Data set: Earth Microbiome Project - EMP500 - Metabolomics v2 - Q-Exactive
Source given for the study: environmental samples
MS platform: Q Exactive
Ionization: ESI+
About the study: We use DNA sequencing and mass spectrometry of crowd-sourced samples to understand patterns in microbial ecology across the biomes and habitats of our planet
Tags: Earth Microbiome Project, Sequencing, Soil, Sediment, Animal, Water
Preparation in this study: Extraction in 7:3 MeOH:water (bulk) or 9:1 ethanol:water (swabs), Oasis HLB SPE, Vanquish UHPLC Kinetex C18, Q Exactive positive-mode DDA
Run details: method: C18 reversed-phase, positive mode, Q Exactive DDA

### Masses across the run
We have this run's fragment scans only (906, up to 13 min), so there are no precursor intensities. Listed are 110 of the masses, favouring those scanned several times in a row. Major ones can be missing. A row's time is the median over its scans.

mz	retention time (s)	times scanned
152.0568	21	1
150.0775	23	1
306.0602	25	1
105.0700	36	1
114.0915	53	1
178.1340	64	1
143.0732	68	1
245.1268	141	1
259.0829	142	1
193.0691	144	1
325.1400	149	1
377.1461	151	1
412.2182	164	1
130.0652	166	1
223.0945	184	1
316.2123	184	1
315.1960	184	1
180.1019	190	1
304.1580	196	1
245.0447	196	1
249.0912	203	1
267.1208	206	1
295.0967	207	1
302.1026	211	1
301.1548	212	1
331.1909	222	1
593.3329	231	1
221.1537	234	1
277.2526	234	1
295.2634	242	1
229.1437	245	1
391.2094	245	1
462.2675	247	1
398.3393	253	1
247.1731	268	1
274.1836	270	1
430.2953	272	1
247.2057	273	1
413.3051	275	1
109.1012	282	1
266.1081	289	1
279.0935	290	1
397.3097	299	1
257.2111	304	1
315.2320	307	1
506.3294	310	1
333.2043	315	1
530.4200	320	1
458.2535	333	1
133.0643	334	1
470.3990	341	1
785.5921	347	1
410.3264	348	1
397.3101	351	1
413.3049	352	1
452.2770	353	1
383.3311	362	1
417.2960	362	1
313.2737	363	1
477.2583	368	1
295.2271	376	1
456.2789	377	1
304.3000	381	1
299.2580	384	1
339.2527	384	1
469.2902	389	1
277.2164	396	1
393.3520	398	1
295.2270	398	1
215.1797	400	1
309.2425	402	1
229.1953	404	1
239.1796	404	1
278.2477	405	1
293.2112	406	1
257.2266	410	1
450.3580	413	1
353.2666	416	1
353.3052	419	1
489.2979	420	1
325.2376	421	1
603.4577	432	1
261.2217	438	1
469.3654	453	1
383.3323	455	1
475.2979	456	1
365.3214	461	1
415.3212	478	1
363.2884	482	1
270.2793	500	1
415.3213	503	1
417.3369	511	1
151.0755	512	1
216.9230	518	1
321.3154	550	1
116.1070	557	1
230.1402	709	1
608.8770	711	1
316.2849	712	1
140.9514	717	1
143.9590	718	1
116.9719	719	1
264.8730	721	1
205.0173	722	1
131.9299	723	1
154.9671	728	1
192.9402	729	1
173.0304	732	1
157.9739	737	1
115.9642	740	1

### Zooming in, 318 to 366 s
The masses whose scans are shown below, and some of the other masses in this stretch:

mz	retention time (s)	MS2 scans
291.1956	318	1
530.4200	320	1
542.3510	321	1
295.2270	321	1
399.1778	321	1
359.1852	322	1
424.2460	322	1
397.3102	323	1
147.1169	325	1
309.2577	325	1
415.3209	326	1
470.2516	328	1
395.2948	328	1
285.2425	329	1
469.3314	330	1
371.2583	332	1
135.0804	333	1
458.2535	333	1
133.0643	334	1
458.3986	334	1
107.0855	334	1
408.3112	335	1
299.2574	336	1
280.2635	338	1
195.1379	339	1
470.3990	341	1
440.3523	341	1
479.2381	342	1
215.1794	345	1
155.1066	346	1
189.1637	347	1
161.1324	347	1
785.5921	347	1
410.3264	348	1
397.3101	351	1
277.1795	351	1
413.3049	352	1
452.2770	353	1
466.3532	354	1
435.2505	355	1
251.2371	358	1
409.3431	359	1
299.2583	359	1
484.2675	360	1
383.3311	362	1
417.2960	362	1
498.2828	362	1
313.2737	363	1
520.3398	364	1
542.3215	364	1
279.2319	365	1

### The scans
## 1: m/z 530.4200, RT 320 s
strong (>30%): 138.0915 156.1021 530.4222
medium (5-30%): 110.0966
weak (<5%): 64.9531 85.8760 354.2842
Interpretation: Tentative formulas, best first: C33H56NO4+, score 0.72. Assuming C33H56NO4+: assigned product ions: 156.1021 C8H14NO2+, 138.0915 C8H12NO+, 110.0966 C7H12N+.

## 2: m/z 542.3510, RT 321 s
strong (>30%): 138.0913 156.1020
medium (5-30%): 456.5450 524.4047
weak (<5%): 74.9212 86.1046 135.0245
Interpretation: Ion formula C29H52NO6S+; adduct and structure open. Confidence 0.94. Class: Steroids and steroid derivatives. A better scan would help confirm this.
Ranked candidates for C29H51NO6S [M+H]+: 3alpha,7alpha-dihydroxy-5beta-cholestan-26-oyl taurine, CC(CCCC(C)C1CCC2C3C(O)CC4CC(O)CCC4(C)C3CCC12C)C(=O)NCCS(=O)(=O)O (0.15); CC(CCCCCC(=O)NCCS(=O)(=O)O)C1CCC2C3CCC4CC(O)CCC4(C)C3CC(O)C12C (in silico) (0.03); something else (0.82)
Peaks: 138.0913 = C8H12NO+; 156.1020 = C8H14NO2+

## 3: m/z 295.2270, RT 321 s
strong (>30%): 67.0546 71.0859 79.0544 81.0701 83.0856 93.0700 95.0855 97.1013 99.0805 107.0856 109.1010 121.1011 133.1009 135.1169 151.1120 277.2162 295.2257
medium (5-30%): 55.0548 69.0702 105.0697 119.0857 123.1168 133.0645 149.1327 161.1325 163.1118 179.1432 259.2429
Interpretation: Tentatively the lipid FA 18:3;O (C18H30O3, [M+H]+). Confidence 0.54.
Peaks: 55.0548 = C4H7+; 67.0546 = C5H7+; 69.0702 = C5H9+; 71.0859 = C5H11+; 79.0544 = C6H7+; 81.0701 = C6H9+; 83.0856 = C6H11+; 93.0700 = C7H9+; 95.0855 = C7H11+; 97.1013 = C7H13+; 99.0805 = C6H11O+; 105.0697 = C8H9+; 107.0856 = C8H11+; 109.1010 = C8H13+; 119.0857 = C9H11+; 123.1168 = C9H15+; 133.0645 = C9H9O+; 133.1009 = C10H13+; 135.1169 = C10H15+; 149.1327 = C11H17+; 151.1120 = C10H15O+; 161.1325 = C12H17+; 163.1118 = C11H15O+; 179.1432 = C12H19O+; 277.2162 = C18H29O2+ loss of H2O; 295.2257 = precursor

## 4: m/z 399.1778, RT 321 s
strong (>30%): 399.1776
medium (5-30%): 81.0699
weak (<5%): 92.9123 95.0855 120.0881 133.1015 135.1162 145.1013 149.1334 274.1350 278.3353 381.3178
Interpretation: Tentative composition C21H28NaO6+. Confidence 0.72.
Peaks: 81.0699 = C6H9+; 95.0855 = C7H11+; 133.1015 = C10H13+; 135.1162 = C10H15+; 145.1013 = C11H13+; 149.1334 = C11H17+; 274.1350 = C20H18O+•; 399.1776 = precursor

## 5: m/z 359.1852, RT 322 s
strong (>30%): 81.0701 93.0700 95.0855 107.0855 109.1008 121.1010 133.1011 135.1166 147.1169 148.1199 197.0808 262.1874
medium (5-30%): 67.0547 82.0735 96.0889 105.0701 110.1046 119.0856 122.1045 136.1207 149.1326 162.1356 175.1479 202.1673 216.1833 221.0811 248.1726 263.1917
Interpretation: Tentative composition C21H27O5+. Confidence 0.88.
Peaks: 67.0547 = C5H7+; 81.0701 = C6H9+; 93.0700 = C7H9+; 95.0855 = C7H11+; 105.0701 = C8H9+; 107.0855 = C8H11+; 109.1008 = C8H13+; 119.0856 = C9H11+; 133.1011 = C10H13+; 135.1166 = C10H15+; 147.1169 = C11H15+; 149.1326 = C11H17+; 175.1479 = C13H19+; 197.0808 = C10H13O4+; 221.0811 = C12H13O4+

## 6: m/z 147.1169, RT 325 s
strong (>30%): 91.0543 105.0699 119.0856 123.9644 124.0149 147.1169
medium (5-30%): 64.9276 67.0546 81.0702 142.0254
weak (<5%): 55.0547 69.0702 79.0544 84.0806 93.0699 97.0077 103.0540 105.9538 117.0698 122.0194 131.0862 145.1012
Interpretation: Ion formula C11H15+; adduct and structure open. Confidence 1.00.
Peaks: 55.0547 = C4H7+ loss of C7H8; 67.0546 = C5H7+ loss of C6H8; 69.0702 = C5H9+ loss of C6H6; 79.0544 = C6H7+ loss of C5H8; 81.0702 = C6H9+ loss of C5H6; 91.0543 = C7H7+ loss of C4H8; 93.0699 = C7H9+ loss of C4H6; 105.0699 = C8H9+ loss of C3H6; 119.0856 = C9H11+ loss of C2H4; 147.1169 = precursor

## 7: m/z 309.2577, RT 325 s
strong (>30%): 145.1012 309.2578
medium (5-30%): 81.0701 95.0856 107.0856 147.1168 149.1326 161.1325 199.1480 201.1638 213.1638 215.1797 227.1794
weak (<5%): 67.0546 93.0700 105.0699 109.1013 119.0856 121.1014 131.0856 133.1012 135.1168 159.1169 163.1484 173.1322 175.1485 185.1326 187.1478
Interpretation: Tentative composition C23H33+. This spectrum alone may not be enough to confirm it. Confidence 0.51.
Peaks: 67.0546 = C5H7+; 81.0701 = C6H9+; 93.0700 = C7H9+; 95.0856 = C7H11+; 105.0699 = C8H9+; 107.0856 = C8H11+; 109.1013 = C8H13+; 119.0856 = C9H11+; 131.0856 = C10H11+; 133.1012 = C10H13+; 135.1168 = C10H15+; 145.1012 = C11H13+; 147.1168 = C11H15+; 149.1326 = C11H17+; 159.1169 = C12H15+; 161.1325 = C12H17+; 163.1484 = C12H19+; 173.1322 = C13H17+; 175.1485 = C13H19+; 185.1326 = C14H17+; 187.1478 = C14H19+; 199.1480 = C15H19+; 201.1638 = C15H21+; 213.1638 = C16H21+ loss of C7H12; 215.1797 = C16H23+ loss of C7H10; 227.1794 = C17H23+ loss of C6H10; 309.2578 = precursor

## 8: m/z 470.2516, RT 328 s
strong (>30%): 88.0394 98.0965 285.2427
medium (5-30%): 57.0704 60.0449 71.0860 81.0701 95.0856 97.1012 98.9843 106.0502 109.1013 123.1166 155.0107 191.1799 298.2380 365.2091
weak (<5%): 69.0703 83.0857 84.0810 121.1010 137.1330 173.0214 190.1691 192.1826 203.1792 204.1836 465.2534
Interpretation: Tentatively the lipid LPS 14:0 (C20H40NO9P, [M+H]+). Confidence 0.57.
Peaks: 57.0704 = C4H9+; 60.0449 = C2H6NO+; 69.0703 = C5H9+; 71.0860 = C5H11+; 81.0701 = C6H9+; 83.0857 = C6H11+; 88.0394 = C3H6NO2+; 95.0856 = C7H11+; 97.1012 = C7H13+; 98.0965 = C6H12N+; 98.9843 = H4O4P+; 106.0502 = C3H8NO3+; 109.1013 = C8H13+; 123.1166 = C9H15+; 137.1330 = C10H17+; 155.0107 = C3H8O5P+; 173.0214 = C3H10O6P+; 191.1799 = C14H23+; 203.1792 = C15H23+; 285.2427 = C17H33O3+; 298.2380 = C17H32NO3+; 365.2091 = C17H34O6P+

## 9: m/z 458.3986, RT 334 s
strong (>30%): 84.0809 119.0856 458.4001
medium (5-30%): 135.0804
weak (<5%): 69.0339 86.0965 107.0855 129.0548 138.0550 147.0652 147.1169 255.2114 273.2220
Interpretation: Tentative formulas, best first: C30H52NO2+, score 0.63. The first would be C30H51NO2 as [M+H]+. Assuming C30H52NO2+: assigned ions: 135.0804 C9H11O+, 119.0856 C9H11+, 84.0809 C5H10N+.

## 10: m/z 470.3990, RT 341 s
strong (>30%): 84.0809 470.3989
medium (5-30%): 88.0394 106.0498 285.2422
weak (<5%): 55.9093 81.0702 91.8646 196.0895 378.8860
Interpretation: Tentative formulas, best first: C31H52NO2+, score 0.61. The first would be C31H51NO2 as [M+H]+. Assuming C31H52NO2+: peaks explained: 88.0394 C3H6NO2+, 84.0809 C5H10N+, 81.0702 C6H9+.

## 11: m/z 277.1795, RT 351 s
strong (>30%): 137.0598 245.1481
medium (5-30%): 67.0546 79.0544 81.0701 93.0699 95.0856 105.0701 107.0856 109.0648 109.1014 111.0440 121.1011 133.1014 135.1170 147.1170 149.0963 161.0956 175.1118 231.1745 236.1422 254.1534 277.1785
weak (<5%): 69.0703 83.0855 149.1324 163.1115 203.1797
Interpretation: Ion formula C17H25O3+; adduct and structure open. Confidence 1.00.
Peaks: 67.0546 = C5H7+; 69.0703 = C5H9+; 79.0544 = C6H7+; 81.0701 = C6H9+; 83.0855 = C6H11+; 93.0699 = C7H9+; 95.0856 = C7H11+; 105.0701 = C8H9+; 107.0856 = C8H11+; 109.0648 = C7H9O+; 109.1014 = C8H13+; 111.0440 = C6H7O2+; 133.1014 = C10H13+; 135.1170 = C10H15+; 137.0598 = C8H9O2+; 147.1170 = C11H15+; 149.0963 = C10H13O+; 149.1324 = C11H17+; 161.0956 = C11H13O+; 163.1115 = C11H15O+; 175.1118 = C12H15O+; 203.1797 = C15H23+ loss of C2H2O3; 231.1745 = C16H23O+ loss of CH2O2; 277.1785 = precursor

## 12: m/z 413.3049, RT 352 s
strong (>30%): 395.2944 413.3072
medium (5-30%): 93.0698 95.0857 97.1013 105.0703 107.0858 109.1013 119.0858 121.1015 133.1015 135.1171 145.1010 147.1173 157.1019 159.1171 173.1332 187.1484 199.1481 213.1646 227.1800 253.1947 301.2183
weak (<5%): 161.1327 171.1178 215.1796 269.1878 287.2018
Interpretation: Ion formula C27H41O3+; adduct and structure open. Confidence 1.00. Class: Steroids and steroid derivatives.
Peaks: 93.0698 = C7H9+; 95.0857 = C7H11+; 97.1013 = C7H13+; 105.0703 = C8H9+; 107.0858 = C8H11+; 109.1013 = C8H13+; 119.0858 = C9H11+; 133.1015 = C10H13+; 135.1171 = C10H15+; 145.1010 = C11H13+; 147.1173 = C11H15+; 157.1019 = C12H13+; 159.1171 = C12H15+; 161.1327 = C12H17+; 171.1178 = C13H15+; 173.1332 = C13H17+; 187.1484 = C14H19+; 199.1481 = C15H19+; 213.1646 = C16H21+; 215.1796 = C16H23+; 227.1800 = C17H23+; 253.1947 = C19H25+; 395.2944 = C27H39O2+ loss of H2O; 413.3072 = precursor

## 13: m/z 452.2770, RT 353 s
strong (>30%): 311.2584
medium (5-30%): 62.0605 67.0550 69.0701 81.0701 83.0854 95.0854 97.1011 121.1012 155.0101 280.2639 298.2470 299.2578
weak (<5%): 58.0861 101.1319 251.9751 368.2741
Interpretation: Fragments are those of a lysophosphatidylethanolamine. Mass fits LPE 16:1, C21H42NO7P, as [M+H]+. Double-bond position and branching are not determined.
Peaks: 62.0605 = C2H8NO+; 67.0550 = C5H7+; 69.0701 = C5H9+; 81.0701 = C6H9+; 83.0854 = C6H11+; 95.0854 = C7H11+; 97.1011 = C7H13+; 101.1319 = C7H17+; 155.0101 = C3H8O5P+; 280.2639 = C18H34NO+; 299.2578 = C18H35O3+; 311.2584 = C19H35O3+

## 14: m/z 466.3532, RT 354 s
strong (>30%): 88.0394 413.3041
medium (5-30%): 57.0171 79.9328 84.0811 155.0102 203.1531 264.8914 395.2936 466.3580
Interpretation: Tentative composition C27H48NO5+. Confidence 0.72.
Ranked candidates for C27H44O5 [M+NH4]+: 2-Deoxyecdysone, CC(C(O)CCC(C)(C)O)C1CCC2(O)C3=CC(=O)C4CC(O)CCC4(C)C3CCC12C (0.22); C=CCC(CC(C)C1CCC2C3C(O)CC4CC(O)CCC4(C)C3CC(O)C12C)C(=O)O (0.12); 7beta,12alpha-Dihydroxy-3-oxo-5beta-cholestan-26-oic acid, CC(CCCC(C)C1CCC2C3C(O)CC4CC(=O)CCC4(C)C3CC(O)C12C)C(=O)O (0.06); something else (0.60)
Peaks: 84.0811 = C5H10N+; 88.0394 = C3H6NO2+; 395.2936 = C27H39O2+; 413.3041 = C27H41O3+ loss of 2 H2O + NH3; 466.3580 = precursor

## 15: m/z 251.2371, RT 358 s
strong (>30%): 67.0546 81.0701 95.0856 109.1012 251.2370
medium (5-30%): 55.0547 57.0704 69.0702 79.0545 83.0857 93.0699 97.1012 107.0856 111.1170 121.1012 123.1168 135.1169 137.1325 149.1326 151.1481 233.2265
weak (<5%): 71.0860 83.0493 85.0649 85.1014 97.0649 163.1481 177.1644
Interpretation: Ion formula C17H31O+; adduct and structure open. Confidence 1.00.
Peaks: 55.0547 = C4H7+; 57.0704 = C4H9+; 67.0546 = C5H7+; 69.0702 = C5H9+; 71.0860 = C5H11+; 79.0545 = C6H7+; 81.0701 = C6H9+; 83.0493 = C5H7O+; 83.0857 = C6H11+; 93.0699 = C7H9+; 95.0856 = C7H11+; 97.0649 = C6H9O+; 97.1012 = C7H13+; 107.0856 = C8H11+; 109.1012 = C8H13+; 111.1170 = C8H15+; 123.1168 = C9H15+; 135.1169 = C10H15+; 137.1325 = C10H17+; 149.1326 = C11H17+; 151.1481 = C11H19+; 163.1481 = C12H19+ loss of C5H12O; 233.2265 = C17H29+ loss of H2O; 251.2370 = precursor

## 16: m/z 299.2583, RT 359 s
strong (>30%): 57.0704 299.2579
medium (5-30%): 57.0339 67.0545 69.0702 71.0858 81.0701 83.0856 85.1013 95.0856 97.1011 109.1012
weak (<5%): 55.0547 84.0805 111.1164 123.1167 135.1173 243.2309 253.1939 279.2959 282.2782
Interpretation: Ion formula C18H35O3+; adduct and structure open. Confidence 1.00. Class: Glycerolipids.
Peaks: 55.0547 = C4H7+; 57.0339 = C3H5O+; 57.0704 = C4H9+; 67.0545 = C5H7+; 69.0702 = C5H9+; 71.0858 = C5H11+; 81.0701 = C6H9+; 83.0856 = C6H11+; 85.1013 = C6H13+; 95.0856 = C7H11+; 97.1011 = C7H13+; 109.1012 = C8H13+; 111.1164 = C8H15+; 123.1167 = C9H15+; 135.1173 = C10H15+; 299.2579 = precursor

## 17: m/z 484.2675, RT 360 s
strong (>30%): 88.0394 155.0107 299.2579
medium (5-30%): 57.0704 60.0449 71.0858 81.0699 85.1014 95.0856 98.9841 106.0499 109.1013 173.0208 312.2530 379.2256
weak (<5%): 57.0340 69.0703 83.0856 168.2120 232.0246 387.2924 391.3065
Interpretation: Tentatively the lipid LPS 15:0 (C21H42NO9P, [M+H]+). Confidence 0.60.
Peaks: 57.0704 = C4H9+; 60.0449 = C2H6NO+; 69.0703 = C5H9+; 71.0858 = C5H11+; 81.0699 = C6H9+; 85.1014 = C6H13+; 88.0394 = C3H6NO2+; 95.0856 = C7H11+; 98.9841 = H4O4P+; 106.0499 = C3H8NO3+; 109.1013 = C8H13+; 155.0107 = C3H8O5P+; 173.0208 = C3H10O6P+; 299.2579 = C18H35O3+; 312.2530 = C18H34NO3+; 379.2256 = C18H36O6P+

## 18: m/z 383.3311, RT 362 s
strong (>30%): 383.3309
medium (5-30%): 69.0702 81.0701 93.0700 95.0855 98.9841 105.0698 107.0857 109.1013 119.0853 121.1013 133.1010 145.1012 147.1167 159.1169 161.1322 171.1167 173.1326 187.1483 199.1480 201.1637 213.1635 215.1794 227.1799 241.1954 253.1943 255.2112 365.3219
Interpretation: Ion formula C27H43O+; adduct and structure open. Confidence 1.00. Class: Steroids and steroid derivatives.
Ranked candidates: 7-dehydrodesmosterol, CC(C)=CCCC(C)C1CCC2C3=CC=C4CC(O)CCC4(C)C3CCC21C as [M+H]+ (0.25); cholest-5-ene-3beta,7alpha,26-triol, CC(CO)CCCC(C)C1CCC2C3C(O)C=C4CC(O)CCC4(C)C3CCC12C as [M+H-2H2O]+ (0.08); 24,26-dihydroxycholesterol, CC(CO)C(O)CCC(C)C1CCC2C3CC=C4CC(O)CCC4(C)C3CCC12C as [M+H-2H2O]+ (0.03); something else (0.64)
Peaks: 69.0702 = C5H9+; 81.0701 = C6H9+; 93.0700 = C7H9+; 95.0855 = C7H11+; 105.0698 = C8H9+; 107.0857 = C8H11+; 109.1013 = C8H13+; 119.0853 = C9H11+; 133.1010 = C10H13+; 145.1012 = C11H13+; 147.1167 = C11H15+; 159.1169 = C12H15+; 161.1322 = C12H17+; 171.1167 = C13H15+; 173.1326 = C13H17+; 187.1483 = C14H19+; 199.1480 = C15H19+; 201.1637 = C15H21+; 213.1635 = C16H21+; 215.1794 = C16H23+; 227.1799 = C17H23+; 241.1954 = C18H25+; 253.1943 = C19H25+; 255.2112 = C19H27+; 383.3309 = precursor

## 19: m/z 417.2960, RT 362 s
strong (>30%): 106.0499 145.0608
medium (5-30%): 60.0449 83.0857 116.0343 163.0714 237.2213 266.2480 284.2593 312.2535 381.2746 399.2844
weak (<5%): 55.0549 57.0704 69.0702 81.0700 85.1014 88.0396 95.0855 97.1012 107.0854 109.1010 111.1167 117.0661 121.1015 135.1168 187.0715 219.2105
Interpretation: Likely formula C21H40N2O6 ([M+H]+, ion C21H41N2O6+). Confidence 0.99. Class: Carboxylic acids and derivatives.
Ranked candidates for C21H40N2O6 [M+H]+: CCCCCCCCCCCCCC(O)CC(=O)NCC(=O)NC(CO)C(=O)O (in silico) (0.15); CC(C)CCCCCCCCCCC(O)CC(=O)NCC(=O)NC(CO)C(=O)O (in silico) (0.06); something else (0.79)
Peaks: 60.0449 = C2H6NO+; 69.0702 = C5H9+; 83.0857 = C6H11+; 88.0396 = C3H6NO2+; 97.1012 = C7H13+; 106.0499 = C3H8NO3+; 116.0343 = C4H6NO3+; 145.0608 = C5H9N2O3+; 163.0714 = C5H11N2O4+; 237.2213 = C16H29O+; 266.2480 = C17H32NO+; 284.2593 = C17H34NO2+; 312.2535 = C18H34NO3+; 381.2746 = C21H37N2O4+ loss of 2 H2O; 399.2844 = C21H39N2O5+ loss of H2O

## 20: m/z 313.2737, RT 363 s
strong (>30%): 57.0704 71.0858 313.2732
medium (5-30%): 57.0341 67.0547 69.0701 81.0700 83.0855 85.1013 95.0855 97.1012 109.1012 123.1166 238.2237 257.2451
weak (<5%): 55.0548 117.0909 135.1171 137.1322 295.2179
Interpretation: Ion formula C19H37O3+; adduct and structure open. Confidence 1.00. Class: Glycerolipids. May be an in-source fragment.
Peaks: 55.0548 = C4H7+; 57.0341 = C3H5O+; 57.0704 = C4H9+; 67.0547 = C5H7+; 69.0701 = C5H9+; 71.0858 = C5H11+; 81.0700 = C6H9+; 83.0855 = C6H11+; 85.1013 = C6H13+; 95.0855 = C7H11+; 97.1012 = C7H13+; 109.1012 = C8H13+; 117.0909 = C6H13O2+; 123.1166 = C9H15+; 135.1171 = C10H15+; 137.1322 = C10H17+; 313.2732 = precursor

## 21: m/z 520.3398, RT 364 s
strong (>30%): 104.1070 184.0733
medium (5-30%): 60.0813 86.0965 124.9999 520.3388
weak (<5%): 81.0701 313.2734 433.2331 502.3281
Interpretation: Level 3: LPC 18:2 | C26H50NO7P | [M+H]+. The chain is known only by its carbons and double bonds.
Peaks: 60.0813 = C3H10N+; 86.0965 = C5H12N+; 104.1070 = C5H14NO+; 124.9999 = C2H6O4P+; 184.0733 = C5H15NO4P+; 502.3281 = C26H49NO6P+ loss of H2O; 520.3388 = precursor

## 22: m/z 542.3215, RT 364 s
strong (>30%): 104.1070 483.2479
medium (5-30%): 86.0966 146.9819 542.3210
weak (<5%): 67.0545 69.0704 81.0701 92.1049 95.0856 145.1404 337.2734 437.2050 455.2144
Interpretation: Elutes with scan 21, and together they fit one molecule, C26H50NO7P, as [M+H]+ there and [M+Na]+ here. The ion is then C26H50NNaO7P+.
Peaks: 86.0966 = C5H12N+; 104.1070 = C5H14NO+; 146.9819 = C2H5NaO4P+; 337.2734 = C21H37O3+; 483.2479 = C23H41NaO7P+ loss of C3H9N; 542.3210 = precursor

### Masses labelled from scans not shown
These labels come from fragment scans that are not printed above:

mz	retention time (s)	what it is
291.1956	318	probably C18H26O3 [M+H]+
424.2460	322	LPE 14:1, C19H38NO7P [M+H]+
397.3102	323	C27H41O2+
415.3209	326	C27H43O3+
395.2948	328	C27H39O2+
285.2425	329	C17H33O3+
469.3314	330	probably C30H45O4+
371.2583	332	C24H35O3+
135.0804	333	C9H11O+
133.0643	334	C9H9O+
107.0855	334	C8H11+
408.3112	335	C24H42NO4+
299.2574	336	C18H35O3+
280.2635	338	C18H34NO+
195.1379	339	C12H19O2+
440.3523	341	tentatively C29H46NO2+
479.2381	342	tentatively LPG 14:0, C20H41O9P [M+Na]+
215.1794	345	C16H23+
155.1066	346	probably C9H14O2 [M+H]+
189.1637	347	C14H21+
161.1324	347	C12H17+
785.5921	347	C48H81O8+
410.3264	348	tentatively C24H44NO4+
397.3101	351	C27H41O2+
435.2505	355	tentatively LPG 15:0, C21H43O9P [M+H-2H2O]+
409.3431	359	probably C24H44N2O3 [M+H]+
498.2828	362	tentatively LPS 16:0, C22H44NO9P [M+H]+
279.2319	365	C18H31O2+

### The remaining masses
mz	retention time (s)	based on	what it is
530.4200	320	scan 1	unlabelled
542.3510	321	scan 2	probably C29H52NO6S+
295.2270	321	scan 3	tentatively FA 18:3;O, C18H30O3 [M+H]+
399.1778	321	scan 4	tentatively C21H28NaO6+
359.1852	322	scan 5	tentatively C21H27O5+
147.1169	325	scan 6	C11H15+
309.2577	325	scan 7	tentatively C23H33+
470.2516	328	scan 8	tentatively LPS 14:0, C20H40NO9P [M+H]+
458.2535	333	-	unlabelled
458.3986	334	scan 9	unlabelled
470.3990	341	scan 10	unlabelled
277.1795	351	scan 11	C17H25O3+
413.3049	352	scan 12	C27H41O3+
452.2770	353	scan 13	LPE 16:1, C21H42NO7P [M+H]+
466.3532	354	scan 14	tentatively C27H48NO5+
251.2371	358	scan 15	C17H31O+
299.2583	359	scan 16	C18H35O3+
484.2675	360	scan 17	tentatively LPS 15:0, C21H42NO9P [M+H]+
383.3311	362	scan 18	C27H43O+
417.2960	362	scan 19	probably C21H40N2O6 [M+H]+
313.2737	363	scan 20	C19H37O3+
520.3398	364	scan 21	LPC 18:2, C26H50NO7P [M+H]+
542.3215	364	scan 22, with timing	probably [M+Na]+ of the molecule that gives 520.3398 (LPC 18:2)

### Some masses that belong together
- At 364 s, 2 masses probably come from one molecule, LPC 18:2 (C26H50NO7P): 520.3398 [M+H]+ and 542.3215 [M+Na]+.